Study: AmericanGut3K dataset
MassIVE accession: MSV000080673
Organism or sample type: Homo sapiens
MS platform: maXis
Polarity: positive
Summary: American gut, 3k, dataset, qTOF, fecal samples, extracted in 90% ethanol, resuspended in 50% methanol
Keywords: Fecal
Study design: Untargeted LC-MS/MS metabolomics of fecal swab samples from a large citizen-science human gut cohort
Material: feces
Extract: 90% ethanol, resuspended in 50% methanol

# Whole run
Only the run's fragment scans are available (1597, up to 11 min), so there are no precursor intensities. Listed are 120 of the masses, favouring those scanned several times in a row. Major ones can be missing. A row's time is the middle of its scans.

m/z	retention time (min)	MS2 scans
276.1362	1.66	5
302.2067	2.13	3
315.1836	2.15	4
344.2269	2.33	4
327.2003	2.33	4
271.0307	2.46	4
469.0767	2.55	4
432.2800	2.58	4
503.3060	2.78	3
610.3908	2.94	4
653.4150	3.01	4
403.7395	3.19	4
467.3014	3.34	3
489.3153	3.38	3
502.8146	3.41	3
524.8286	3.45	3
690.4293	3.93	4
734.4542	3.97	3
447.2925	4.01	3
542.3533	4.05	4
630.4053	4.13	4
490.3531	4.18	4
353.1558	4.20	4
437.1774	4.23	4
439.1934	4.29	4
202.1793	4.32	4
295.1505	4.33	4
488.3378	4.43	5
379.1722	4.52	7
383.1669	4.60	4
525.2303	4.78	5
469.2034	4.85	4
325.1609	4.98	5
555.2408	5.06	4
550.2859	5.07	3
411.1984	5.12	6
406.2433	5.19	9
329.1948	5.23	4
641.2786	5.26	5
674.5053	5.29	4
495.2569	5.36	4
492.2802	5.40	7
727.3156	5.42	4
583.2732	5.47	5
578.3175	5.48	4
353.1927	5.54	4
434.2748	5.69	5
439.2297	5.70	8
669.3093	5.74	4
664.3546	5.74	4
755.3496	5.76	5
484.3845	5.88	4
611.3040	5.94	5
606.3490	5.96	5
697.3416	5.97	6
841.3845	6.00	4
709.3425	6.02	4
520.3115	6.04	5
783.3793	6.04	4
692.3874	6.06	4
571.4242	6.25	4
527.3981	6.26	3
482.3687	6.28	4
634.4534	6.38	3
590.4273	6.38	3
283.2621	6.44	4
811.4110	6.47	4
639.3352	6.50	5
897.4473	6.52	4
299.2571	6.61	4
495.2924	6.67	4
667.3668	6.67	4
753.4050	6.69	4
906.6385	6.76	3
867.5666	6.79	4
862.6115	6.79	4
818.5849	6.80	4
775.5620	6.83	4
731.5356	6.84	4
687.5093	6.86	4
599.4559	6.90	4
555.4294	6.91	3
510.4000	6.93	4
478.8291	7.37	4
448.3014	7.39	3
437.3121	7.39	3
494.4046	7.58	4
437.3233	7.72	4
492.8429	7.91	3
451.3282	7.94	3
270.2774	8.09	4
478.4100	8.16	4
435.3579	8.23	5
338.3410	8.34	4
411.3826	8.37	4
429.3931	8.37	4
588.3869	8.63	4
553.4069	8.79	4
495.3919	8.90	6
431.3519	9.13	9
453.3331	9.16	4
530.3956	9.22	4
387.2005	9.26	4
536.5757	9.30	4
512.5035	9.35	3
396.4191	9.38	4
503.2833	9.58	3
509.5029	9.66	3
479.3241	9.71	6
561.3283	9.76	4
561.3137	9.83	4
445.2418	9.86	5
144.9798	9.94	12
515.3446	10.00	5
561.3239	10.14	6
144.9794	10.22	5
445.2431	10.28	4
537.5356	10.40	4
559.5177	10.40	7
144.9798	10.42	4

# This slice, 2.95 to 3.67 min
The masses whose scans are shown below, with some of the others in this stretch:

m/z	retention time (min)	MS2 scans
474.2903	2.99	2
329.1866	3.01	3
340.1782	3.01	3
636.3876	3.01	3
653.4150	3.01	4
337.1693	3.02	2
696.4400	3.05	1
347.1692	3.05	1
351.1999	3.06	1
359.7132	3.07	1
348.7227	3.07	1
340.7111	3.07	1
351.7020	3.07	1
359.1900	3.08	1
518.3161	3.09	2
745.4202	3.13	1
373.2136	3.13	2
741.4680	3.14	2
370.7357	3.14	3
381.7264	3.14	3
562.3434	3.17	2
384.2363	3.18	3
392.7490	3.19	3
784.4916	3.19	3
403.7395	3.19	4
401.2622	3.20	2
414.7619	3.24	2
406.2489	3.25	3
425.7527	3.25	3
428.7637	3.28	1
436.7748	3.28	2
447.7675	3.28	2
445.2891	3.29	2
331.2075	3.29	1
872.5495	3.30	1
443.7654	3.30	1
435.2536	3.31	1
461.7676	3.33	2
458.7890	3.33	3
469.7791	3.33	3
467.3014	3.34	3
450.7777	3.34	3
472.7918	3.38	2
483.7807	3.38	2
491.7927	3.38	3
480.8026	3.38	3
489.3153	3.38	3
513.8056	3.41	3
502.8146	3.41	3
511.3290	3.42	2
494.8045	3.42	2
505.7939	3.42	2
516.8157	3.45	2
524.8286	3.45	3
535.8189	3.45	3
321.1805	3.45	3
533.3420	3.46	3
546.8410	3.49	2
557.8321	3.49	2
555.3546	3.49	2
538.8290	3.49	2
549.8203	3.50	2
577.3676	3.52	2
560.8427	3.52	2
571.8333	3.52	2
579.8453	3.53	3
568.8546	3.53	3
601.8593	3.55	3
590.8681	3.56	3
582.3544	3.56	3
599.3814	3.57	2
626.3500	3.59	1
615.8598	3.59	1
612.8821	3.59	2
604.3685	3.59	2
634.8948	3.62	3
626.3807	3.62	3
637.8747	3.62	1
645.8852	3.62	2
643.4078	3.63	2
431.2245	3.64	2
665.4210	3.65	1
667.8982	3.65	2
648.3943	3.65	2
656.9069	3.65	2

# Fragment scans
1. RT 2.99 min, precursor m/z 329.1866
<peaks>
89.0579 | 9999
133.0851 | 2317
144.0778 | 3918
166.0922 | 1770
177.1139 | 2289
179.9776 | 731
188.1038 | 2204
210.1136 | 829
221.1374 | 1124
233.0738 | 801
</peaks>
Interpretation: Tentative composition C19H25N2O3+. A better scan would help confirm this. Much of the strong signal is not assigned to this ion.

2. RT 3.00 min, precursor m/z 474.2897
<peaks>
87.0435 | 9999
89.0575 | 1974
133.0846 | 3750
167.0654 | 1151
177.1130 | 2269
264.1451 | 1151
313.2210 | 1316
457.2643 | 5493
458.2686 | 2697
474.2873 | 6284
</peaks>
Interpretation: Tentative composition C20H44NO11+. Another ion of the same compound would help confirm this.
Fragment ions:
  474.2873 precursor
  457.2643 C20H41O11+
  87.0435 C4H7O2+

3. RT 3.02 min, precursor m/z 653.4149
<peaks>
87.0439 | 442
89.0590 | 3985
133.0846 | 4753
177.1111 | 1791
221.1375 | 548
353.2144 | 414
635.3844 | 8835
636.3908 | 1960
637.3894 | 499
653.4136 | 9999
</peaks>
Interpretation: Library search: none. Formula: undetermined. Low-mass fragments fit 89.0590 C4H9O2+, 87.0439 C4H7O2+.

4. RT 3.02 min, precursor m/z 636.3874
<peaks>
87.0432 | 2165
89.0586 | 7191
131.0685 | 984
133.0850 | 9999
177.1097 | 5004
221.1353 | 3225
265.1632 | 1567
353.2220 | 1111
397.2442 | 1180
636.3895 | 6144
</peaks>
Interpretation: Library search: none. Formula: undetermined. Low-mass fragments fit 89.0586 C4H9O2+, 87.0432 C4H7O2+.

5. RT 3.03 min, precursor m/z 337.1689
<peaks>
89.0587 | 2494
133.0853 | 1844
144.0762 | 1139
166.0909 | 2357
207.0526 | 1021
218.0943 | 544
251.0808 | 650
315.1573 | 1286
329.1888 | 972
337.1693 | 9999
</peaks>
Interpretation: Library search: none. Formula: undetermined. Low-mass fragments fit 144.0762 C5H10N3O2+, 89.0587 C4H9O2+.

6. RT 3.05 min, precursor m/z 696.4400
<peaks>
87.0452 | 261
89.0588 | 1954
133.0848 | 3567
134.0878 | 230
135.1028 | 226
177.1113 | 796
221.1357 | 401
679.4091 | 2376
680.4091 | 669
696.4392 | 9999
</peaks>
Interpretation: Likely HO-PEG15-OH, OCCOCCOCCOCCOCCOCCOCCOCCOCCOCCOCCOCCOCCOCCOCCO (C30H62O16, [M+NH4]+). Likely class: Organooxygen compounds.
Fragment ions:
  696.4392 precursor
  680.4091 C29H62NO16+
  679.4091 C30H63O16+
  177.1113 C8H17O4+ from *CCOCCOCCOCCO
  133.0848 C6H13O3+ from *CCOCCOCCO
  89.0588 C4H9O2+ from *CCOCCO
Chance of each structure for C30H62O16 [M+NH4]+:
  0.73 HO-PEG15-OH, OCCOCCOCCOCCOCCOCCOCCOCCOCCOCCOCCOCCOCCOCCOCCO
  0.27 none of these

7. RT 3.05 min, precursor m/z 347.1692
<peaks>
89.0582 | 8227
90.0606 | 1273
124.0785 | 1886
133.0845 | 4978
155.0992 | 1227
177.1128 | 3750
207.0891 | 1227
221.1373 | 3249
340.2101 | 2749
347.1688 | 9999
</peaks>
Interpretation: Tentative composition C16H27O8+. A better scan would help confirm this.

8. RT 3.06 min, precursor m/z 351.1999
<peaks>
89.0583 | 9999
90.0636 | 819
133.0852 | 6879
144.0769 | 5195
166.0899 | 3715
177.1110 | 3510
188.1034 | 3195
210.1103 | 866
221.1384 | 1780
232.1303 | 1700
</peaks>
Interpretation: Tentative composition C16H31O8+. A better scan would help confirm this.
Fragment ions:
  221.1384 C10H21O5+
  177.1110 C8H17O4+
  133.0852 C6H13O3+

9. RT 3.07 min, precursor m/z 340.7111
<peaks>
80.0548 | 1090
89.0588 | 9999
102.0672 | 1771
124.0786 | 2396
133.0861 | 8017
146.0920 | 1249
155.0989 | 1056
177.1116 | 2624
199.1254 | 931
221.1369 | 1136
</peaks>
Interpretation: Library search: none. Formula: undetermined. Low-mass fragments fit 133.0861 C6H13O3+, 89.0588 C4H9O2+.

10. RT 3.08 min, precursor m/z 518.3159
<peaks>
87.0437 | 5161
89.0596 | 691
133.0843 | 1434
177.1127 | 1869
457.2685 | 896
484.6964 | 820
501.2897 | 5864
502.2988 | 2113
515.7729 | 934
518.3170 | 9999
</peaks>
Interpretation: Tentative composition C22H48NO12+. A better scan would help confirm this.
Fragment ions:
  518.3170 precursor
  501.2897 C22H45O12+
  177.1127 C8H17O4+
  89.0596 C4H9O2+
  87.0437 C4H7O2+
Chance of each structure:
  0.09 NOCCOCCOCCOCCOCCOCCOCCOCCOCCOCCOCCO as [M+H]+
  0.03 CC(=O)OCCOCCOCCOCCOCCOCCOCCOCCOCCOCCO as [M+NH4]+ (in silico)
  0.88 none of these

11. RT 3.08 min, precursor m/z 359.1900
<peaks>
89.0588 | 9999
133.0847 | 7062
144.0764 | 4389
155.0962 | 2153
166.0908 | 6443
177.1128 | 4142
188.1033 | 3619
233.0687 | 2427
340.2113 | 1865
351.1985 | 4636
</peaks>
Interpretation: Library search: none. Formula: undetermined. Low-mass fragments fit 89.0588 C4H9O2+.

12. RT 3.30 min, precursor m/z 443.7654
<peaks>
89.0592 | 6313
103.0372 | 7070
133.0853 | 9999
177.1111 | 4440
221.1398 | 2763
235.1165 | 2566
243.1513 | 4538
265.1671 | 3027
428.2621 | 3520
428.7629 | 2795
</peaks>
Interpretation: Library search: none. Formula: undetermined. Low-mass fragments fit 89.0592 C4H9O2+.

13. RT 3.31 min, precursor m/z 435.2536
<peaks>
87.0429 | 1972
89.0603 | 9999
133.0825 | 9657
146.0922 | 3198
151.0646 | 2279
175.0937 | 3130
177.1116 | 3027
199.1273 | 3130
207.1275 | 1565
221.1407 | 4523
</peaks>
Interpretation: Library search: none. Formula: undetermined. Low-mass fragments fit 89.0603 C4H9O2+, 87.0429 C4H7O2+.

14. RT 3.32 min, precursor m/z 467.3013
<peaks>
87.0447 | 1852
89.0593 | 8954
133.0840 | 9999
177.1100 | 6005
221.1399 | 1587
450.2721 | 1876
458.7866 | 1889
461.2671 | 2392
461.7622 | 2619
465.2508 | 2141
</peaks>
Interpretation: Tentative composition C26H43O7+. A better scan would help confirm this. Much of the strong signal is not assigned to this ion.

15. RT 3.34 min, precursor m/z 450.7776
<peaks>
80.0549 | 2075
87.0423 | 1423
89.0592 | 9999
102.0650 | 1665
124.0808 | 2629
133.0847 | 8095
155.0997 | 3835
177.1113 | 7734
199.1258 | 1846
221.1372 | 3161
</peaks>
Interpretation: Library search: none. Formula: undetermined. Low-mass fragments fit 102.0650 C3H8N3O+, 89.0592 C4H9O2+.

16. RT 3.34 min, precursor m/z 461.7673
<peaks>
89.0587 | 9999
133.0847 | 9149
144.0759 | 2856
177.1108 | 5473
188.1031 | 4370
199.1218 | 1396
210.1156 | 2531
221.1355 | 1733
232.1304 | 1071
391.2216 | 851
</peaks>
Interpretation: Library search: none. Formula: undetermined. Low-mass fragments fit 144.0759 C5H10N3O2+, 89.0587 C4H9O2+.

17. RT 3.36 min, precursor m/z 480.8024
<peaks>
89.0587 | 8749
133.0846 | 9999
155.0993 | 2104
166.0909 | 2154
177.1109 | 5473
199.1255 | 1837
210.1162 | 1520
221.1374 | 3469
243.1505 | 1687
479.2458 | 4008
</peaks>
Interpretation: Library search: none. Formula: undetermined. Low-mass fragments fit 89.0587 C4H9O2+.

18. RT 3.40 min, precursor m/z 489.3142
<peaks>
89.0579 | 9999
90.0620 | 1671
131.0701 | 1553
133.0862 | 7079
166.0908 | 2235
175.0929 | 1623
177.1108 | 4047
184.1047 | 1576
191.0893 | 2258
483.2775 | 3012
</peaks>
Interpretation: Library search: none. Formula: undetermined. Low-mass fragments fit 133.0862 C6H13O3+.

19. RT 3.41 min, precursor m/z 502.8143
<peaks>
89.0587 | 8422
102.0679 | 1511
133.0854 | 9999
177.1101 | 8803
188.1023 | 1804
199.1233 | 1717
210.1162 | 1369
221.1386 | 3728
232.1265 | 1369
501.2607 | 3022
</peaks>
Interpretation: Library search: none. Formula: undetermined. Low-mass fragments fit 89.0587 C4H9O2+.

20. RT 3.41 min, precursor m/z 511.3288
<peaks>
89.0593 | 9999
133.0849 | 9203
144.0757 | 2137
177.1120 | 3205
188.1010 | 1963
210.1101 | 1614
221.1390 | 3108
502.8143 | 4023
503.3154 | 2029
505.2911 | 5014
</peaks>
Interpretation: Tentative composition C28H47O8+. A better scan would help confirm this.

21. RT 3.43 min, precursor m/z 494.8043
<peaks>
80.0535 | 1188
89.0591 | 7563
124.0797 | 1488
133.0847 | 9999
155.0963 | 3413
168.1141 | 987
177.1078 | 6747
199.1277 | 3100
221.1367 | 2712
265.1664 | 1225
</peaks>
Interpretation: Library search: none. Formula: undetermined. Low-mass fragments fit 89.0591 C4H9O2+.

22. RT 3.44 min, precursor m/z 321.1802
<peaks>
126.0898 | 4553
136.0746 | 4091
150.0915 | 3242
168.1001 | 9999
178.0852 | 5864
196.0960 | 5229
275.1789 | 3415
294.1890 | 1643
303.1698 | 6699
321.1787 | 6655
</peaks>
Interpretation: Ion C17H25N2O4+, likely [M+H]+ of C17H24N2O4; structure open. A better scan would help confirm this.
Fragment ions:
  321.1787 precursor
  303.1698 C17H23N2O3+
  196.0960 C10H14NO3+
  178.0852 C10H12NO2+
  150.0915 C9H12NO+
  136.0746 C8H10NO+

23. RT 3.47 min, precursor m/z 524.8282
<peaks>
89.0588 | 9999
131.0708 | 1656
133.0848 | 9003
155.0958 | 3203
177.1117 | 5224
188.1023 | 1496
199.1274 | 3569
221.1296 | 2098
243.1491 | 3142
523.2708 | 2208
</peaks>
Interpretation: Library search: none. Formula: undetermined. Low-mass fragments fit 131.0708 C6H11O3+, 89.0588 C4H9O2+.

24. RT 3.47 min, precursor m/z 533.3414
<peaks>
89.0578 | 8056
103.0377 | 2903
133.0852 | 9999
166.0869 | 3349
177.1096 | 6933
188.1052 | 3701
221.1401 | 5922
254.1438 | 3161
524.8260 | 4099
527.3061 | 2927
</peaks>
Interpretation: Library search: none. Formula: undetermined. Low-mass fragments fit 166.0869 C9H12NO2+.

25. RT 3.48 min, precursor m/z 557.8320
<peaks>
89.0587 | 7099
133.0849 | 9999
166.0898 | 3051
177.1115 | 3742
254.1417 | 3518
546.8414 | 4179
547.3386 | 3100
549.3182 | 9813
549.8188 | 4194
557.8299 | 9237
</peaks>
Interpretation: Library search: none. Formula: undetermined. Low-mass fragments fit 89.0587 C4H9O2+.

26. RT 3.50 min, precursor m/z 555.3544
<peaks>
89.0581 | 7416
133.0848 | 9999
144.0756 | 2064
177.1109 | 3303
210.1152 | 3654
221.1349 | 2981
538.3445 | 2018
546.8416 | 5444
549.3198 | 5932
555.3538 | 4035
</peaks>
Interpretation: Tentative composition C30H51O9+. A better scan would help confirm this. Much of the strong signal is not assigned to this ion.

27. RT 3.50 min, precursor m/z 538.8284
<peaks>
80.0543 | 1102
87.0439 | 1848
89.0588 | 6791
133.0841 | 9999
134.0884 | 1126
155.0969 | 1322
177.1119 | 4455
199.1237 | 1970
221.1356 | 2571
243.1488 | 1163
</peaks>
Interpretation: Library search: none. Formula: undetermined. Low-mass fragments fit 89.0588 C4H9O2+, 87.0439 C4H7O2+.

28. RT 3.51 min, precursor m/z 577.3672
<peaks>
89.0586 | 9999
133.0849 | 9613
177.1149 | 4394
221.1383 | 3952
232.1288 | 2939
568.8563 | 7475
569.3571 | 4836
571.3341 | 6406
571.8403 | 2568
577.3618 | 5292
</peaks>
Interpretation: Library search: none. Formula: undetermined. Low-mass fragments fit 89.0586 C4H9O2+.

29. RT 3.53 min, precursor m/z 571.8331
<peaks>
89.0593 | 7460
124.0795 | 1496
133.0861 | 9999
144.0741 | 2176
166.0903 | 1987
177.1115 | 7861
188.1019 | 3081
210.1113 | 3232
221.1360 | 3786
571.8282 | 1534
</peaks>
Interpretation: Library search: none. Formula: undetermined. Low-mass fragments fit 133.0861 C6H13O3+, 89.0593 C4H9O2+.

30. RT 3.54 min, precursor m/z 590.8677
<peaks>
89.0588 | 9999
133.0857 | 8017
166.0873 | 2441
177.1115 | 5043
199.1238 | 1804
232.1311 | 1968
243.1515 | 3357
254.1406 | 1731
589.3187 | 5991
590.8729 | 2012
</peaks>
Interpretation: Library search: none. Formula: undetermined. Low-mass fragments fit 89.0588 C4H9O2+.

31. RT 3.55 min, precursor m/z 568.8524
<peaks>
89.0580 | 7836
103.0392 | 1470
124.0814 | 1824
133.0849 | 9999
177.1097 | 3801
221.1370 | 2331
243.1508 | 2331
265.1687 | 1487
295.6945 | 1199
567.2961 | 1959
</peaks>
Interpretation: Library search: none. Formula: undetermined. Low-mass fragments fit 103.0392 C4H7O3+.

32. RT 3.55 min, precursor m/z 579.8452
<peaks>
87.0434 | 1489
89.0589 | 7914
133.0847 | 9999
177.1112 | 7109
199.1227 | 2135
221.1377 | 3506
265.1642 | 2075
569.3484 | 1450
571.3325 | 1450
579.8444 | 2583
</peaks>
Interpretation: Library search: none. Formula: undetermined. Low-mass fragments fit 89.0589 C4H9O2+, 87.0434 C4H7O2+.

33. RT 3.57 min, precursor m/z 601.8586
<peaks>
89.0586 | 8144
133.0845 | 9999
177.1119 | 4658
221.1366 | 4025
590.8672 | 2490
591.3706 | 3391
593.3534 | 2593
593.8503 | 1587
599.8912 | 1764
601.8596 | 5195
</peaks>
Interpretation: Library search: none. Formula: undetermined. Low-mass fragments fit 89.0586 C4H9O2+.

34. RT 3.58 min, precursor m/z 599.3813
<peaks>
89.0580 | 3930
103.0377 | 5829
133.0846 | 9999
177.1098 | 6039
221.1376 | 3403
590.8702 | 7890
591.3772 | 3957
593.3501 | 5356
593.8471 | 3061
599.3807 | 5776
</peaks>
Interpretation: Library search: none. Formula: undetermined. Low-mass fragments fit 103.0377 C4H7O3+.

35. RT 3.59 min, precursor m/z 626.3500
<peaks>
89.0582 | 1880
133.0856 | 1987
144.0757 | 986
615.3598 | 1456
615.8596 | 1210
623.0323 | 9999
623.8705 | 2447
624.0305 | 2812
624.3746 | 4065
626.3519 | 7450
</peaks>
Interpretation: Tentative composition C30H53NNaO11+. Another ion of the same compound would help confirm this. Much of the strong signal is not assigned to this ion.

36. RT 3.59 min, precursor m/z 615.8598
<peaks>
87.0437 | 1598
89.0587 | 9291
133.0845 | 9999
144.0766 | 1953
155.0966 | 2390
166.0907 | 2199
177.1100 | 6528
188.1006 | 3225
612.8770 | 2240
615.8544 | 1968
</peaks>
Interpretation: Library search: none. Formula: undetermined. Low-mass fragments fit 89.0587 C4H9O2+, 87.0437 C4H7O2+.

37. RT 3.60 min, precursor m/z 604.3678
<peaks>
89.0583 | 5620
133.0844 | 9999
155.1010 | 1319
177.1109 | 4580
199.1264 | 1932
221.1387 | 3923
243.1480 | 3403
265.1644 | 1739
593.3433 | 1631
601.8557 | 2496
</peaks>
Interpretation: Tentative composition C30H54NO11+. A better scan would help confirm this.

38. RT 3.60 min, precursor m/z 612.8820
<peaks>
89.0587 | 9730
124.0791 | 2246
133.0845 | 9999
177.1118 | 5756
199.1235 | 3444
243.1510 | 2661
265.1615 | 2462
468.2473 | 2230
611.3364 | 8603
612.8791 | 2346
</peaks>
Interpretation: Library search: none. Formula: undetermined. Low-mass fragments fit 89.0587 C4H9O2+.

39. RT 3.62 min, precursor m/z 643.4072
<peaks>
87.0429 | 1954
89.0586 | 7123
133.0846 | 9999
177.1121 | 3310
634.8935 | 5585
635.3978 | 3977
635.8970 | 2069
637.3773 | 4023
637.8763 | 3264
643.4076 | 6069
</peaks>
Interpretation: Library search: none. Formula: undetermined. Low-mass fragments fit 89.0586 C4H9O2+, 87.0429 C4H7O2+.

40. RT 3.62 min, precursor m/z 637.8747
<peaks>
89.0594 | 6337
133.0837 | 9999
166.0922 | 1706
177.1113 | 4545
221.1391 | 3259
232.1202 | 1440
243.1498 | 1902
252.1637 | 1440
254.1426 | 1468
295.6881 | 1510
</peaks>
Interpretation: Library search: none. Formula: undetermined. Low-mass fragments fit 89.0594 C4H9O2+.

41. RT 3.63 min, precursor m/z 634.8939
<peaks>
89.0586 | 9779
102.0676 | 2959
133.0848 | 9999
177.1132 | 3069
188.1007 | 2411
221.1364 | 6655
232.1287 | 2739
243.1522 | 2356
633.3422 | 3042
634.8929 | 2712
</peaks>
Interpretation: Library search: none. Formula: undetermined. Low-mass fragments fit 89.0586 C4H9O2+.

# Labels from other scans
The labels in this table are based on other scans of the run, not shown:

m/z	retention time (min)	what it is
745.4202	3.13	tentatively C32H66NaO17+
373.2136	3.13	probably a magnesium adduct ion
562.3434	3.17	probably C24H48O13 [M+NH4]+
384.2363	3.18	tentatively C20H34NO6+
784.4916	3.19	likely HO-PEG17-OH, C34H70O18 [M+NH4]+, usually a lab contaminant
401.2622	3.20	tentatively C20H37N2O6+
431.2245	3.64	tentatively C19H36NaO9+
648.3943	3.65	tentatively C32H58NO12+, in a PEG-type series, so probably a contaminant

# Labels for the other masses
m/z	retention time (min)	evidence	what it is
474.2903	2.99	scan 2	tentatively C20H44NO11+
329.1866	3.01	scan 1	tentatively C19H25N2O3+ (the spectrum may be mixed)
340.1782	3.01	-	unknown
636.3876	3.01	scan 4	unknown
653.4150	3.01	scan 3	unknown
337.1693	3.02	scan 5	unknown
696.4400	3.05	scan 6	likely HO-PEG15-OH, C30H62O16 [M+NH4]+, usually a lab contaminant
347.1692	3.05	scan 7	tentatively C16H27O8+
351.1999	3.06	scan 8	tentatively C16H31O8+
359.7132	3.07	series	likely a PEG-type polymer or detergent, one of a series with steps of C2H4O
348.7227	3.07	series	likely a PEG-type polymer or detergent, one of a series with steps of C2H4O
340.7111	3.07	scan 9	unknown
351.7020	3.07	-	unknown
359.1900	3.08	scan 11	unknown
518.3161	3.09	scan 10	tentatively C22H48NO12+
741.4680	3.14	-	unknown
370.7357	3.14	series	likely a PEG-type polymer or detergent, one of a series with steps of C2H4O
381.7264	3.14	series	likely a PEG-type polymer or detergent, one of a series with steps of C2H4O
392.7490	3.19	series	likely a PEG-type polymer or detergent, one of a series with steps of C2H4O
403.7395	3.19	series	likely a PEG-type polymer or detergent, one of a series with steps of C2H4O
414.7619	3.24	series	likely a PEG-type polymer or detergent, one of a series with steps of C2H4O
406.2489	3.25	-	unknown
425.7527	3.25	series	likely a PEG-type polymer or detergent, one of a series with steps of C2H4O
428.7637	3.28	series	likely a PEG-type polymer or detergent, one of a series with steps of C2H4O
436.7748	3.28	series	likely a PEG-type polymer or detergent, one of a series with steps of C2H4O
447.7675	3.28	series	likely a PEG-type polymer or detergent, one of a series with steps of C2H4O
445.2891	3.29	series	likely a PEG-type polymer or detergent, one of a series with steps of C2H4O
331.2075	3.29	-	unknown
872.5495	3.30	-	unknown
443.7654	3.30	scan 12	unknown
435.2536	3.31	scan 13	unknown
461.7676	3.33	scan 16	unknown
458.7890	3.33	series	likely a PEG-type polymer or detergent, one of a series with steps of C2H4O
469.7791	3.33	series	likely a PEG-type polymer or detergent, one of a series with steps of C2H4O
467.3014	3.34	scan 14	tentatively C26H43O7+ (the spectrum may be mixed), in a PEG-type series, so probably a contaminant
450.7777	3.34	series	likely a PEG-type polymer or detergent, one of a series with steps of C2H4O
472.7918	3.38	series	likely a PEG-type polymer or detergent, one of a series with steps of C2H4O
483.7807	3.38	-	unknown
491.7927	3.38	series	likely a PEG-type polymer or detergent, one of a series with steps of C2H4O
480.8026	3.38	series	likely a PEG-type polymer or detergent, one of a series with steps of C2H4O
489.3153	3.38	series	likely a PEG-type polymer or detergent, one of a series with steps of C2H4O
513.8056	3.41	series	likely a PEG-type polymer or detergent, one of a series with steps of C2H4O
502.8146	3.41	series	likely a PEG-type polymer or detergent, one of a series with steps of C2H4O
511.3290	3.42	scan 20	tentatively C28H47O8+, in a PEG-type series, so probably a contaminant
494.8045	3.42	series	likely a PEG-type polymer or detergent, one of a series with steps of C2H4O
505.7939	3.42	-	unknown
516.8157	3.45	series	likely a PEG-type polymer or detergent, one of a series with steps of C2H4O
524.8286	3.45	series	likely a PEG-type polymer or detergent, one of a series with steps of C2H4O
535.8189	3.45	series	likely a PEG-type polymer or detergent, one of a series with steps of C2H4O
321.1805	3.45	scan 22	probably C17H24N2O4 [M+H]+
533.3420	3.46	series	likely a PEG-type polymer or detergent, one of a series with steps of C2H4O
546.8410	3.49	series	likely a PEG-type polymer or detergent, one of a series with steps of C2H4O
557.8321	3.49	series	likely a PEG-type polymer or detergent, one of a series with steps of C2H4O
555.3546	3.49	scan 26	tentatively C30H51O9+ (the spectrum may be mixed), in a PEG-type series, so probably a contaminant
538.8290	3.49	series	likely a PEG-type polymer or detergent, one of a series with steps of C2H4O
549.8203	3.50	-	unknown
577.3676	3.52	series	likely a PEG-type polymer or detergent, one of a series with steps of C2H4O
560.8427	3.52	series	likely a PEG-type polymer or detergent, one of a series with steps of C2H4O
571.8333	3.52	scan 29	unknown
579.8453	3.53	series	likely a PEG-type polymer or detergent, one of a series with steps of C2H4O
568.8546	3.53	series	likely a PEG-type polymer or detergent, one of a series with steps of C2H4O
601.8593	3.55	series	likely a PEG-type polymer or detergent, one of a series with steps of C2H4O
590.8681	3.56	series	likely a PEG-type polymer or detergent, one of a series with steps of C2H4O
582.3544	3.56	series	likely a PEG-type polymer or detergent, one of a series with steps of C2H4O
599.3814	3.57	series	likely a PEG-type polymer or detergent, one of a series with steps of C2H4O
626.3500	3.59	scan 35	tentatively C30H53NNaO11+ (the spectrum may be mixed)
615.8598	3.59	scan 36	unknown
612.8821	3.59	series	likely a PEG-type polymer or detergent, one of a series with steps of C2H4O
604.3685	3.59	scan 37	tentatively C30H54NO11+, in a PEG-type series, so probably a contaminant
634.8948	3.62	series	likely a PEG-type polymer or detergent, one of a series with steps of C2H4O
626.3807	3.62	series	likely a PEG-type polymer or detergent, one of a series with steps of C2H4O
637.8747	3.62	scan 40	unknown
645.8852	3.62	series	likely a PEG-type polymer or detergent, one of a series with steps of C2H4O
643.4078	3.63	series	likely a PEG-type polymer or detergent, one of a series with steps of C2H4O
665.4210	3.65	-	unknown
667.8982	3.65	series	likely a PEG-type polymer or detergent, one of a series with steps of C2H4O
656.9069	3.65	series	likely a PEG-type polymer or detergent, one of a series with steps of C2H4O